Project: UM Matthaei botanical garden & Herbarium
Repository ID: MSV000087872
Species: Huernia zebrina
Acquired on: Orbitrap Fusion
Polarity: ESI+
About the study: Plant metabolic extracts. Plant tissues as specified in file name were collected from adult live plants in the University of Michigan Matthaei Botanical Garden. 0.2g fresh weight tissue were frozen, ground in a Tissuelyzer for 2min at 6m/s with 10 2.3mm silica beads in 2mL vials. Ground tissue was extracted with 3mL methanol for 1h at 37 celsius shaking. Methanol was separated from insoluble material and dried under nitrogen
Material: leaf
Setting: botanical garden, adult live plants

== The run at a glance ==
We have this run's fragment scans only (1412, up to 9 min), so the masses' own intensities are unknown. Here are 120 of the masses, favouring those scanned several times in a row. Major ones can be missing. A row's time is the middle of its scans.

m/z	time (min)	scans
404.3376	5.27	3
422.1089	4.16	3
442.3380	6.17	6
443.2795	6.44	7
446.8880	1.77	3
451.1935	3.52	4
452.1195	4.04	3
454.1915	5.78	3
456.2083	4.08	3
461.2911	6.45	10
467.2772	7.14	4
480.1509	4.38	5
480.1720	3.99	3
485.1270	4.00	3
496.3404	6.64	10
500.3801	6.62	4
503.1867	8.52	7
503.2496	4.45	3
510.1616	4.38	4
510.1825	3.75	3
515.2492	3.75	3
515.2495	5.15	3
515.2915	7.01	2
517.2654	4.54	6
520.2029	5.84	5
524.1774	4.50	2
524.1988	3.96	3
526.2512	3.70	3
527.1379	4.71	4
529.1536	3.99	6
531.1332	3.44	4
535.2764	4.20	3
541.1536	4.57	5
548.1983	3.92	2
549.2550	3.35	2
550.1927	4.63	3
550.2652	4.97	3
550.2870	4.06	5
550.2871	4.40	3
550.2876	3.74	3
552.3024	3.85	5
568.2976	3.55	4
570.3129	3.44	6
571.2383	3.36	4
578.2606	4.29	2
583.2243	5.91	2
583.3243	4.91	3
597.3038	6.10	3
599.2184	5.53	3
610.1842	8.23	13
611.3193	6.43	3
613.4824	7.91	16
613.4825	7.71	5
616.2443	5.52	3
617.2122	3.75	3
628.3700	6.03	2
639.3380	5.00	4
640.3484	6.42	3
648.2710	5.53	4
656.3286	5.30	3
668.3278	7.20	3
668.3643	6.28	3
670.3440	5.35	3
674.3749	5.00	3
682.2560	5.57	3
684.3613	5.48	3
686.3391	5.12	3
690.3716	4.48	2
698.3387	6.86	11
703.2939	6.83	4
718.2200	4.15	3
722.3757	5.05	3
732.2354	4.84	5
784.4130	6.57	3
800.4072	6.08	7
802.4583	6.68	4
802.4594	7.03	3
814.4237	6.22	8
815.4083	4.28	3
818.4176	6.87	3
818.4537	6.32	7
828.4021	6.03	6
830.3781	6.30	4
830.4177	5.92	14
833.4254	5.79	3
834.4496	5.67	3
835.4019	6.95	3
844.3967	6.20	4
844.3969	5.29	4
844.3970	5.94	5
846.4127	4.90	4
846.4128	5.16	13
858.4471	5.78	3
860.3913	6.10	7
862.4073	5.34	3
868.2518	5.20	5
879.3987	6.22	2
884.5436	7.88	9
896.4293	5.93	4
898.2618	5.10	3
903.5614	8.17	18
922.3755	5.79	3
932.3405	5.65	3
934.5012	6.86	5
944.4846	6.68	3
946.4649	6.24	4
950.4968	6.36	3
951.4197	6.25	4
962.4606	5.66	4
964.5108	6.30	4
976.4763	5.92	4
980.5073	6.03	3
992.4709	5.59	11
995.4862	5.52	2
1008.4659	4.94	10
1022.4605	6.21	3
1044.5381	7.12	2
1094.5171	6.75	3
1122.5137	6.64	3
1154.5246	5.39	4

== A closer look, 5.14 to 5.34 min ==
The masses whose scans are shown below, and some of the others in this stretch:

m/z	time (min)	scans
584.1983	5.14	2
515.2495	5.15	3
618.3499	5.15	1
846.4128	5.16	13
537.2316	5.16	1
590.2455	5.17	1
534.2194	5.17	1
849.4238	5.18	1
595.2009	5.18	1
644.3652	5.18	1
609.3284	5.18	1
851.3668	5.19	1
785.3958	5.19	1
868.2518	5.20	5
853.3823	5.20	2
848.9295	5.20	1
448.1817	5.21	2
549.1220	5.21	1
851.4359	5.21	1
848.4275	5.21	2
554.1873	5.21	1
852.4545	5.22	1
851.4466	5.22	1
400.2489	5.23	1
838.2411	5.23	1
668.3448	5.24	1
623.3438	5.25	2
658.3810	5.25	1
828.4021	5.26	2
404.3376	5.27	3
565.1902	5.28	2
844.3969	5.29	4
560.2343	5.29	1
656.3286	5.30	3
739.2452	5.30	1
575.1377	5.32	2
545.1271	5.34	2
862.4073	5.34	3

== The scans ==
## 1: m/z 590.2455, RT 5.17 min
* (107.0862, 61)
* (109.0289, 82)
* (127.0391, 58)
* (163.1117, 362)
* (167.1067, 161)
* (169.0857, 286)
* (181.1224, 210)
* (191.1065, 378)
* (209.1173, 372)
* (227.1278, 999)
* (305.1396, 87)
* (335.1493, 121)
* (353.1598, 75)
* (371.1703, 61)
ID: Ion C26H40NO14+, likely [M+NH4]+ of C26H36O14; structure open. A better scan would help confirm this.
Assigned peaks:
- m/z 371.1703 C18H27O8+
- m/z 353.1598 C18H25O7+
- m/z 335.1493 C18H23O6+
- m/z 305.1396 C17H21O5+
- m/z 227.1278 C12H19O4+
- m/z 209.1173 C12H17O3+
- m/z 191.1065 C12H15O2+
- m/z 181.1224 C11H17O2+
- m/z 169.0857 C9H13O3+
- m/z 167.1067 C10H15O2+
- m/z 163.1117 C11H15O+
- m/z 109.0289 C6H5O2+
- m/z 107.0862 C8H11+

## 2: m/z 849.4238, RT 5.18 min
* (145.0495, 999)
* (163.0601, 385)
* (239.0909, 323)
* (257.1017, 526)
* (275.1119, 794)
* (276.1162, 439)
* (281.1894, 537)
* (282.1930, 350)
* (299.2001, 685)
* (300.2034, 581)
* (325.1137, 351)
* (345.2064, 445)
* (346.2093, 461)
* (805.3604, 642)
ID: Ion formula probably C42H66NaO16+. This ion alone may not settle the call.
Assigned peaks:
- m/z 805.3604 C39H58NaO16+ (C3H8 lost)
- m/z 345.2064 C21H29O4+
- m/z 325.1137 C12H21O10+
- m/z 299.2001 C20H27O2+
- m/z 281.1894 C20H25O+
- m/z 276.1162 C19H16O2+•
- m/z 275.1119 C12H19O7+
- m/z 257.1017 C12H17O6+
- m/z 239.0909 C12H15O5+
- m/z 163.0601 C6H11O5+

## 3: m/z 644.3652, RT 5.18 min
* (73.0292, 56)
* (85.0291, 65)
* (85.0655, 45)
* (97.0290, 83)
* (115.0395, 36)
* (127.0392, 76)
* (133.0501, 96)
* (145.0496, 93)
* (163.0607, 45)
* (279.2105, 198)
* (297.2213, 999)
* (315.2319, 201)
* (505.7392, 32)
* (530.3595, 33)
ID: Ion C32H54NO12+, likely [M+NH4]+ of C32H50O12; structure open.
Assigned peaks:
- m/z 315.2319 C21H31O2+
- m/z 297.2213 C21H29O+
- m/z 279.2105 C21H27+
- m/z 163.0607 C6H11O5+
- m/z 133.0501 C5H9O4+
- m/z 97.0290 C5H5O2+
- m/z 85.0655 C5H9O+
- m/z 85.0291 C4H5O2+
- m/z 73.0292 C3H5O2+

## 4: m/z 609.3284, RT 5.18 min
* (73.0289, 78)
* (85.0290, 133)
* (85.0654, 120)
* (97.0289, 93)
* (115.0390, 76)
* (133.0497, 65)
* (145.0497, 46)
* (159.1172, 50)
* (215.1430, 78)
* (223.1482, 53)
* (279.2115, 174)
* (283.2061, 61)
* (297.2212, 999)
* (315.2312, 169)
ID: Appears at about the same time as scan 3, and the two masses fit one molecule, C32H50O12, as [M+NH4]+ there and [M+H-H2O]+ here. So this ion is probably C32H49O11+.
Assigned peaks:
- m/z 315.2312 C21H31O2+
- m/z 297.2212 C21H29O+
- m/z 283.2061 C20H27O+
- m/z 279.2115 C21H27+
- m/z 223.1482 C17H19+
- m/z 215.1430 C15H19O+
- m/z 159.1172 C12H15+
- m/z 133.0497 C5H9O4+
- m/z 115.0390 C5H7O3+
- m/z 97.0289 C5H5O2+
- m/z 85.0654 C5H9O+
- m/z 85.0290 C4H5O2+
- m/z 73.0289 C3H5O2+

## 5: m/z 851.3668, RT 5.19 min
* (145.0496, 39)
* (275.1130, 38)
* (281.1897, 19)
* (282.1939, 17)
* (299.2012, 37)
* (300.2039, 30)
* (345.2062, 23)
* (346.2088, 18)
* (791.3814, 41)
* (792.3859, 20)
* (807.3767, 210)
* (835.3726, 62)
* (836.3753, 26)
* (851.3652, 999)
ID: Ion formula probably C40H60NaO18+.
Assigned peaks:
- m/z 851.3652 precursor
- m/z 807.3767 C39H60NaO16+ (CO2 lost)
- m/z 345.2062 C21H29O4+
- m/z 299.2012 C20H27O2+
- m/z 281.1897 C20H25O+
- m/z 275.1130 C12H19O7+

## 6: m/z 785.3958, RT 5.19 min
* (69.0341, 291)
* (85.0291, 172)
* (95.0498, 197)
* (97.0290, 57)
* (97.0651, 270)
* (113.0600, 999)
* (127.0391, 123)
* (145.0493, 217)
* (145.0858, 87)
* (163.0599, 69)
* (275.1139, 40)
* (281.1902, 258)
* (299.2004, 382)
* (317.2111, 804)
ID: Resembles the [M+H]+ spectrum of Echujin (COC1CC(OC2CCC3(C)C(CCC4C3CCC3(C)C(C5=CC(=O)OC5)CCC43O)C2)OC(C)C1OC1OC(COC2OC(CO)C(O)C(O)C2O)C(O)C(O)C1O, m/z 843.4373); the precursor differs by -C3H6O. 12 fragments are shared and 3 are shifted. Formula C39H60O16, [M+H]+. The formula is firmer than the structure.
Assigned peaks:
- m/z 317.2111 C20H29O3+
- m/z 299.2004 C20H27O2+
- m/z 281.1902 C20H25O+
- m/z 275.1139 C12H19O7+
- m/z 163.0599 C6H11O5+
- m/z 145.0858 C7H13O3+
- m/z 113.0600 C6H9O2+
- m/z 97.0651 C6H9O+
- m/z 97.0290 C5H5O2+
- m/z 95.0498 C6H7O+
- m/z 85.0291 C4H5O2+
- m/z 69.0341 C4H5O+

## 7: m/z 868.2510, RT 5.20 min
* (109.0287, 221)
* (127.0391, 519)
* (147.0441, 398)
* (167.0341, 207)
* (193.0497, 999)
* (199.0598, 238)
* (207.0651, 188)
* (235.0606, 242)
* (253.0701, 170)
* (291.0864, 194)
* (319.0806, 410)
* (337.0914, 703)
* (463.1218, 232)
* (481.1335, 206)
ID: Low-mass fragments fit 109.0287 C6H5O2+. No formula scored well. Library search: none.

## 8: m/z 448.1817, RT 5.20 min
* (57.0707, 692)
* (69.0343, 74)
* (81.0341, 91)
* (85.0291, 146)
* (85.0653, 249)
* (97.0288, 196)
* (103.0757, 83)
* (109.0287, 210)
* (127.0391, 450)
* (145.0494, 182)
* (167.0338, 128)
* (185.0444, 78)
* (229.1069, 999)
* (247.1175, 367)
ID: Ion C19H30NO11+, likely [M+NH4]+ of C19H26O11; structure open.
Assigned peaks:
- m/z 247.1175 C11H19O6+
- m/z 229.1069 C11H17O5+
- m/z 185.0444 C8H9O5+
- m/z 167.0338 C8H7O4+
- m/z 109.0287 C6H5O2+
- m/z 103.0757 C5H11O2+
- m/z 97.0288 C5H5O2+
- m/z 85.0653 C5H9O+
- m/z 85.0291 C4H5O2+
- m/z 81.0341 C5H5O+
- m/z 69.0343 C4H5O+
- m/z 57.0707 C4H9+

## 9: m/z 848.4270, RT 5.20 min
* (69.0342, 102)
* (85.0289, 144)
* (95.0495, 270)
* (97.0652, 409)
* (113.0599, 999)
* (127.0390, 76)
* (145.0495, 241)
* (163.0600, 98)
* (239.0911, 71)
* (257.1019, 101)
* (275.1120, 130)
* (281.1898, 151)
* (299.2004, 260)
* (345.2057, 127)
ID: Ion C40H66NO18+, likely [M+NH4]+ of C40H62O18; structure open.
Assigned peaks:
- m/z 345.2057 C21H29O4+
- m/z 299.2004 C20H27O2+
- m/z 281.1898 C20H25O+
- m/z 275.1120 C12H19O7+
- m/z 257.1019 C12H17O6+
- m/z 239.0911 C12H15O5+
- m/z 163.0600 C6H11O5+
- m/z 113.0599 C6H9O2+
- m/z 97.0652 C6H9O+
- m/z 95.0495 C6H7O+
- m/z 85.0289 C4H5O2+
- m/z 69.0342 C4H5O+

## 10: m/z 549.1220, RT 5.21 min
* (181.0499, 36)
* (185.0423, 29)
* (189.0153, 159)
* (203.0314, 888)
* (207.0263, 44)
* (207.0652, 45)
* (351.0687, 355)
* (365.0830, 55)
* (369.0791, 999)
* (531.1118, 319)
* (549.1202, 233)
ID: Ion formula probably C23H26NaO14+.
Assigned peaks:
- m/z 549.1202 precursor
- m/z 531.1118 C23H24NaO13+ (H2O lost)
- m/z 369.0791 C14H18NaO10+ (C9H8O4 lost)
- m/z 365.0830 C15H18NaO9+ (C8H8O5 lost)
- m/z 351.0687 C14H16NaO9+ (C9H10O5 lost)
- m/z 207.0652 C11H11O4+
- m/z 207.0263 C8H8NaO5+
- m/z 203.0314 C9H8NaO4+
- m/z 189.0153 C8H6NaO4+

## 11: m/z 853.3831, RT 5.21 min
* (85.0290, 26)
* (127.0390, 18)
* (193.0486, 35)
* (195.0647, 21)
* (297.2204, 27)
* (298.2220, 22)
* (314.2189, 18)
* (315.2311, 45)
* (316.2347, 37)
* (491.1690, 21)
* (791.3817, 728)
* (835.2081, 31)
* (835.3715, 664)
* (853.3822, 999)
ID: Appears at about the same time as scan 9, and the two masses fit one molecule, C40H62O18, as [M+NH4]+ there and [M+Na]+ here. The ion is then C40H62NaO18+.
Assigned peaks:
- m/z 853.3822 precursor
- m/z 835.3715 C40H60NaO17+ (H2O lost)
- m/z 791.3817 C39H60NaO15+ (CH2O3 lost)

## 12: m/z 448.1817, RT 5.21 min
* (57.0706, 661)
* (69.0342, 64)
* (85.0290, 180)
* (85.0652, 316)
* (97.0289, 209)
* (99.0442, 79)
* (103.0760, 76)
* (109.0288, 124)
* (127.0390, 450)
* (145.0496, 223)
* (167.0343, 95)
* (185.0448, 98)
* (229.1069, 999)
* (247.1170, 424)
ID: Ion C19H30NO11+, likely [M+NH4]+ of C19H26O11; structure open.
Assigned peaks:
- m/z 247.1170 C11H19O6+
- m/z 229.1069 C11H17O5+
- m/z 185.0448 C8H9O5+
- m/z 167.0343 C8H7O4+
- m/z 109.0288 C6H5O2+
- m/z 103.0760 C5H11O2+
- m/z 99.0442 C5H7O2+
- m/z 97.0289 C5H5O2+
- m/z 85.0652 C5H9O+
- m/z 85.0290 C4H5O2+
- m/z 69.0342 C4H5O+
- m/z 57.0706 C4H9+

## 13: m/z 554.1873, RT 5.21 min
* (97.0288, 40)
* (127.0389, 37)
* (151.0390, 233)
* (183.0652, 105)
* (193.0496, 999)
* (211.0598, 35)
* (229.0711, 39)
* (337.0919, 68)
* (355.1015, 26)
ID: Ion C25H32NO13+, likely [M+NH4]+ of C25H28O13; structure open. Class: Tannins.
Assigned peaks:
- m/z 337.0919 C16H17O8+
- m/z 193.0496 C10H9O4+
- m/z 183.0652 C9H11O4+
- m/z 151.0390 C8H7O3+
- m/z 97.0288 C5H5O2+
Candidates for C25H28O13 [M+NH4]+, with the chance of each:
- COC(=O)c1ccc(OC2OC(COC(=O)C=Cc3cc(O)c(O)c(OC)c3)C(O)C(O)C2O)c(OC)c1 (in silico): 8%
- COC(=O)c1ccc(OC2OC(COC(=O)C=Cc3ccc(O)c(OC)c3O)C(O)C(O)C2O)c(OC)c1 (in silico): 3%
- none of these: 89%

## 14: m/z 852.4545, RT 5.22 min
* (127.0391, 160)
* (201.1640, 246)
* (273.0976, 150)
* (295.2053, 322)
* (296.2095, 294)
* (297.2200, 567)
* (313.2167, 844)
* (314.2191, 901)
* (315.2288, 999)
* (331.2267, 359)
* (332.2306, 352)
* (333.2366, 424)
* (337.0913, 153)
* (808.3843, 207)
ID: No formula scored well. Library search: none.

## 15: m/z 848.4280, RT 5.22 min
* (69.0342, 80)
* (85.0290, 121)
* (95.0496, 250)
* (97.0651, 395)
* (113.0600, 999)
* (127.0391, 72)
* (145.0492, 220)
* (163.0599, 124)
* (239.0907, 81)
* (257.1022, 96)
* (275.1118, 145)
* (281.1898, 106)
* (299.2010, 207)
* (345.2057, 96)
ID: Ion C40H66NO18+, likely [M+NH4]+ of C40H62O18; structure open.
Assigned peaks:
- m/z 345.2057 C21H29O4+
- m/z 299.2010 C20H27O2+
- m/z 281.1898 C20H25O+
- m/z 275.1118 C12H19O7+
- m/z 257.1022 C12H17O6+
- m/z 239.0907 C12H15O5+
- m/z 163.0599 C6H11O5+
- m/z 113.0600 C6H9O2+
- m/z 97.0651 C6H9O+
- m/z 95.0496 C6H7O+
- m/z 85.0290 C4H5O2+
- m/z 69.0342 C4H5O+

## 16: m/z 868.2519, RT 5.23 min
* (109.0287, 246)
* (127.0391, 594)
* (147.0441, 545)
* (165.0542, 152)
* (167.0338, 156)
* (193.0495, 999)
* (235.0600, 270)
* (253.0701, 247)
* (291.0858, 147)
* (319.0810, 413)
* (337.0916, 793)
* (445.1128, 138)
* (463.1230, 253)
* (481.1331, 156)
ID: Low-mass fragments fit 109.0287 C6H5O2+. No formula scored well. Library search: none.

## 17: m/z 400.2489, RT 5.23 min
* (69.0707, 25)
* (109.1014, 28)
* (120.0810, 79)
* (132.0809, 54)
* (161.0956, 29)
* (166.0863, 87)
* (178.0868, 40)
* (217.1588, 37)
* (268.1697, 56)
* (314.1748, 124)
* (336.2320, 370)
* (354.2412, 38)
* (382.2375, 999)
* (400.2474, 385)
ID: Ion C24H34NO4+, likely [M+H]+ of C24H33NO4; structure open.
Assigned peaks:
- m/z 400.2474 precursor
- m/z 382.2375 C24H32NO3+ (H2O lost)
- m/z 336.2320 C23H30NO+ (CH2O2 + H2O lost)
- m/z 314.1748 C19H24NO3+ (C5H10O lost)
- m/z 268.1697 C18H22NO+ (C6H12O3 lost)
- m/z 178.0868 C10H12NO2+
- m/z 166.0863 C9H12NO2+
- m/z 132.0809 C9H10N+
- m/z 120.0810 C8H10N+

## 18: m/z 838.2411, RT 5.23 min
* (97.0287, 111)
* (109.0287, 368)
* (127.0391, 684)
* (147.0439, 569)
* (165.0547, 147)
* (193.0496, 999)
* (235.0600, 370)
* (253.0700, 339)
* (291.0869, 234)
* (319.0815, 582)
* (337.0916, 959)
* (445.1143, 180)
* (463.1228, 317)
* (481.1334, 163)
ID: Ion formula probably C38H48NO16S2+. This ion alone may not settle the call.
Assigned peaks:
- m/z 253.0700 C12H13O6+
- m/z 193.0496 C10H9O4+
- m/z 165.0547 C9H9O3+
- m/z 147.0439 C9H7O2+
- m/z 109.0287 C6H5O2+
- m/z 97.0287 C5H5O2+

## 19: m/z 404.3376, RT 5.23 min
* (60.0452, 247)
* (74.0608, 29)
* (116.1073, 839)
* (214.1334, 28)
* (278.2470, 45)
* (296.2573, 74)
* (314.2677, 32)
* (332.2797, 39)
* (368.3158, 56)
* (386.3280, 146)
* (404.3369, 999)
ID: Ion C22H46NO5+, likely [M+H]+ of C22H45NO5; structure open.
Assigned peaks:
- m/z 404.3369 precursor
- m/z 386.3280 C22H44NO4+ (H2O lost)
- m/z 368.3158 C22H42NO3+ (2 H2O lost)
- m/z 332.2797 C18H38NO4+ (C4H8O lost)
- m/z 116.1073 C6H14NO+
- m/z 60.0452 C2H6NO+

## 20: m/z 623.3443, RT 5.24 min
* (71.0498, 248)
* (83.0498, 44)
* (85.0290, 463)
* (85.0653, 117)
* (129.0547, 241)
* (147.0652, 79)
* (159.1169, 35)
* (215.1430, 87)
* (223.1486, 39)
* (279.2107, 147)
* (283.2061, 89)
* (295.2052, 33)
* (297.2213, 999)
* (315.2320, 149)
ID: Ion formula C33H51O11+; adduct and structure open. Class: Steroids and steroid derivatives.
Assigned peaks:
- m/z 315.2320 C21H31O2+
- m/z 297.2213 C21H29O+
- m/z 283.2061 C20H27O+
- m/z 279.2107 C21H27+
- m/z 215.1430 C15H19O+
- m/z 147.0652 C6H11O4+
- m/z 129.0547 C6H9O3+
- m/z 85.0653 C5H9O+
- m/z 85.0290 C4H5O2+
- m/z 83.0498 C5H7O+
- m/z 71.0498 C4H7O+

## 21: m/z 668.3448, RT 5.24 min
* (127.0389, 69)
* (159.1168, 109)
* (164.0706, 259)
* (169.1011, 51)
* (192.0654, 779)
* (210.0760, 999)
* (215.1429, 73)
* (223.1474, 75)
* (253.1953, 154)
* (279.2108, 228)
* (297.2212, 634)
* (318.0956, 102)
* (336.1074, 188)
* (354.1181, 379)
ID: Low-mass fragments fit 169.1011 C13H13+, 159.1168 C12H15+. Formula candidates: C37H50NO10+, score 0.17. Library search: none.

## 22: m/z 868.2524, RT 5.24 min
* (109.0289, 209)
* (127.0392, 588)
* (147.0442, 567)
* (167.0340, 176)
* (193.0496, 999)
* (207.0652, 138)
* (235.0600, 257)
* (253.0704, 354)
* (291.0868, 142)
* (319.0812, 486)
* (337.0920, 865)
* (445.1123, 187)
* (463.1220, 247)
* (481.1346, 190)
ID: Low-mass fragments fit 109.0289 C6H5O2+. No formula scored well. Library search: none.

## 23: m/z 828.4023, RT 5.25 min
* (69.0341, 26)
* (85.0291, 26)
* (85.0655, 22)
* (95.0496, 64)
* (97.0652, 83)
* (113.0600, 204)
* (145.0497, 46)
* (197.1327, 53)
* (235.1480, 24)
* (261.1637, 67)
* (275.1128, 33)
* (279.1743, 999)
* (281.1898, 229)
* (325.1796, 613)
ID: Ion formula probably C40H62NO17+. This ion alone may not settle the call.
Assigned peaks:
- m/z 325.1796 C21H25O3+
- m/z 281.1898 C20H25O+
- m/z 279.1743 C20H23O+
- m/z 261.1637 C20H21+
- m/z 197.1327 C15H17+
- m/z 113.0600 C6H9O2+
- m/z 97.0652 C6H9O+
- m/z 95.0496 C6H7O+

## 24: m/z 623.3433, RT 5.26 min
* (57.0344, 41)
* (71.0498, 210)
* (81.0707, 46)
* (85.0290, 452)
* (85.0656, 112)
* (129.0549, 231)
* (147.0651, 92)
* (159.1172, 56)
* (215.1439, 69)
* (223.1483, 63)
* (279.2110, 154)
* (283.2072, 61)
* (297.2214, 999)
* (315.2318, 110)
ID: Ion formula C33H51O11+; adduct and structure open. Class: Steroids and steroid derivatives.
Assigned peaks:
- m/z 315.2318 C21H31O2+
- m/z 297.2214 C21H29O+
- m/z 283.2072 C20H27O+
- m/z 279.2110 C21H27+
- m/z 223.1483 C17H19+
- m/z 215.1439 C15H19O+
- m/z 159.1172 C12H15+
- m/z 147.0651 C6H11O4+
- m/z 129.0549 C6H9O3+
- m/z 85.0656 C5H9O+
- m/z 85.0290 C4H5O2+
- m/z 81.0707 C6H9+
- m/z 71.0498 C4H7O+
- m/z 57.0344 C3H5O+

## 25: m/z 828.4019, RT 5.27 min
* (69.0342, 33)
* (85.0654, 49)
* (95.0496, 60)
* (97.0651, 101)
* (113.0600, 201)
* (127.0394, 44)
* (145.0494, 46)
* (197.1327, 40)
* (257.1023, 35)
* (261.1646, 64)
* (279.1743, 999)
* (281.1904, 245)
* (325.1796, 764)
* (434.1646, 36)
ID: Ion formula probably C40H62NO17+. This ion alone may not settle the call.
Assigned peaks:
- m/z 325.1796 C21H25O3+
- m/z 281.1904 C20H25O+
- m/z 279.1743 C20H23O+
- m/z 261.1646 C20H21+
- m/z 113.0600 C6H9O2+
- m/z 97.0651 C6H9O+
- m/z 95.0496 C6H7O+
- m/z 85.0654 C5H9O+

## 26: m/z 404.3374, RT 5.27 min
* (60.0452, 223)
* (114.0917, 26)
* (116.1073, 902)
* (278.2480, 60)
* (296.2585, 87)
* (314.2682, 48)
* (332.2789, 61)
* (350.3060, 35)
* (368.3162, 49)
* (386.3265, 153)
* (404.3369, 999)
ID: Ion C22H46NO5+, likely [M+H]+ of C22H45NO5; structure open.
Assigned peaks:
- m/z 404.3369 precursor
- m/z 386.3265 C22H44NO4+ (H2O lost)
- m/z 368.3162 C22H42NO3+ (2 H2O lost)
- m/z 332.2789 C18H38NO4+ (C4H8O lost)
- m/z 314.2682 C18H36NO3+ (C4H10O2 lost)
- m/z 116.1073 C6H14NO+
- m/z 60.0452 C2H6NO+

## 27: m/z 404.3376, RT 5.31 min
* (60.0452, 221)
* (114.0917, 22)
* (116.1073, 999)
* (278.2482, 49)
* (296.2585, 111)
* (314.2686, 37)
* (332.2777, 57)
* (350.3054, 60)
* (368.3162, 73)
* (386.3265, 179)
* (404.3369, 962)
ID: Ion C22H46NO5+, likely [M+H]+ of C22H45NO5; structure open.
Assigned peaks:
- m/z 404.3369 precursor
- m/z 386.3265 C22H44NO4+ (H2O lost)
- m/z 368.3162 C22H42NO3+ (2 H2O lost)
- m/z 350.3054 C22H40NO2+ (3 H2O lost)
- m/z 116.1073 C6H14NO+
- m/z 60.0452 C2H6NO+

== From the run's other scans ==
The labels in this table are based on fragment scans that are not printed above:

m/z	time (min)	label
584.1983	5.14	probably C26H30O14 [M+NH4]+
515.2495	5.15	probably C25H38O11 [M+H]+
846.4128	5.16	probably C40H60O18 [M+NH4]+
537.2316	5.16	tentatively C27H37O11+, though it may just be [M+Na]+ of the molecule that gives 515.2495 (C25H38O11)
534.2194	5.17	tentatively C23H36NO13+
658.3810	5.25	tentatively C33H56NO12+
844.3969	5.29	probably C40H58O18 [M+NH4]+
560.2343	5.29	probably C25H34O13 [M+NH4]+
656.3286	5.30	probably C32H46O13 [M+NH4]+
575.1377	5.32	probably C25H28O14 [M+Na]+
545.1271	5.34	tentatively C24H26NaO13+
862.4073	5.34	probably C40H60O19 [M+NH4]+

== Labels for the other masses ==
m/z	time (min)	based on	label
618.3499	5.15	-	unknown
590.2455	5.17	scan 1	probably C26H36O14 [M+NH4]+
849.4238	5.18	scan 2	tentatively C42H66NaO16+
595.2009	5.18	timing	probably [M+Na]+ of the molecule that gives 590.2455 (C26H36O14)
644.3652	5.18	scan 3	probably C32H50O12 [M+NH4]+
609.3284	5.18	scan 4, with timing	probably [M+H-H2O]+ of the molecule that gives 644.3652 (C32H50O12)
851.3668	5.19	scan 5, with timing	probably [M+Na]+ of the molecule that gives 846.4128 (C40H60O18)
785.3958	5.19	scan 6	probably C39H60O16 [M+H]+
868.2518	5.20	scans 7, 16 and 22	unknown
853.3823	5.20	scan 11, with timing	probably [M+Na]+ of the molecule that gives 848.4275 (C40H62O18)
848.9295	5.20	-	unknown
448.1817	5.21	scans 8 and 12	probably C19H26O11 [M+NH4]+
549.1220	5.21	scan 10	tentatively C23H26NaO14+
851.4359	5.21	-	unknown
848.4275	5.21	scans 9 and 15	probably C40H62O18 [M+NH4]+
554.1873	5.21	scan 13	probably C25H28O13 [M+NH4]+
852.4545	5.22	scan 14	unknown
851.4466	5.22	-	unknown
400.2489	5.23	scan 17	probably C24H33NO4 [M+H]+
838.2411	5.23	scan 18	tentatively C38H48NO16S2+
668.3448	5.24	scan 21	unknown
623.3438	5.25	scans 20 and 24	C33H51O11+
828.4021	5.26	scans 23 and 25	tentatively C40H62NO17+
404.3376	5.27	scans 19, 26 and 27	probably C22H45NO5 [M+H]+
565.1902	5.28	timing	probably [M+Na]+ of the molecule that gives 560.2343 (C25H34O13)
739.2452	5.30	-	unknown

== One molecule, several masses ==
- At 5.16 min, 2 masses probably come from one molecule, C40H60O18: 846.4128 [M+NH4]+ and 851.3668 [M+Na]+.
- At 5.17 min, 2 masses probably come from one molecule, C26H36O14: 590.2455 [M+NH4]+ and 595.2009 [M+Na]+.
- At 5.18 min, 2 masses probably come from one molecule, C32H50O12: 644.3652 [M+NH4]+ and 609.3284 [M+H-H2O]+.
- At 5.21 min, 2 masses probably come from one molecule, C40H62O18: 848.4275 [M+NH4]+ and 853.3823 [M+Na]+.
- At 5.29 min, 2 masses probably come from one molecule, C25H34O13: 560.2343 [M+NH4]+ and 565.1902 [M+Na]+.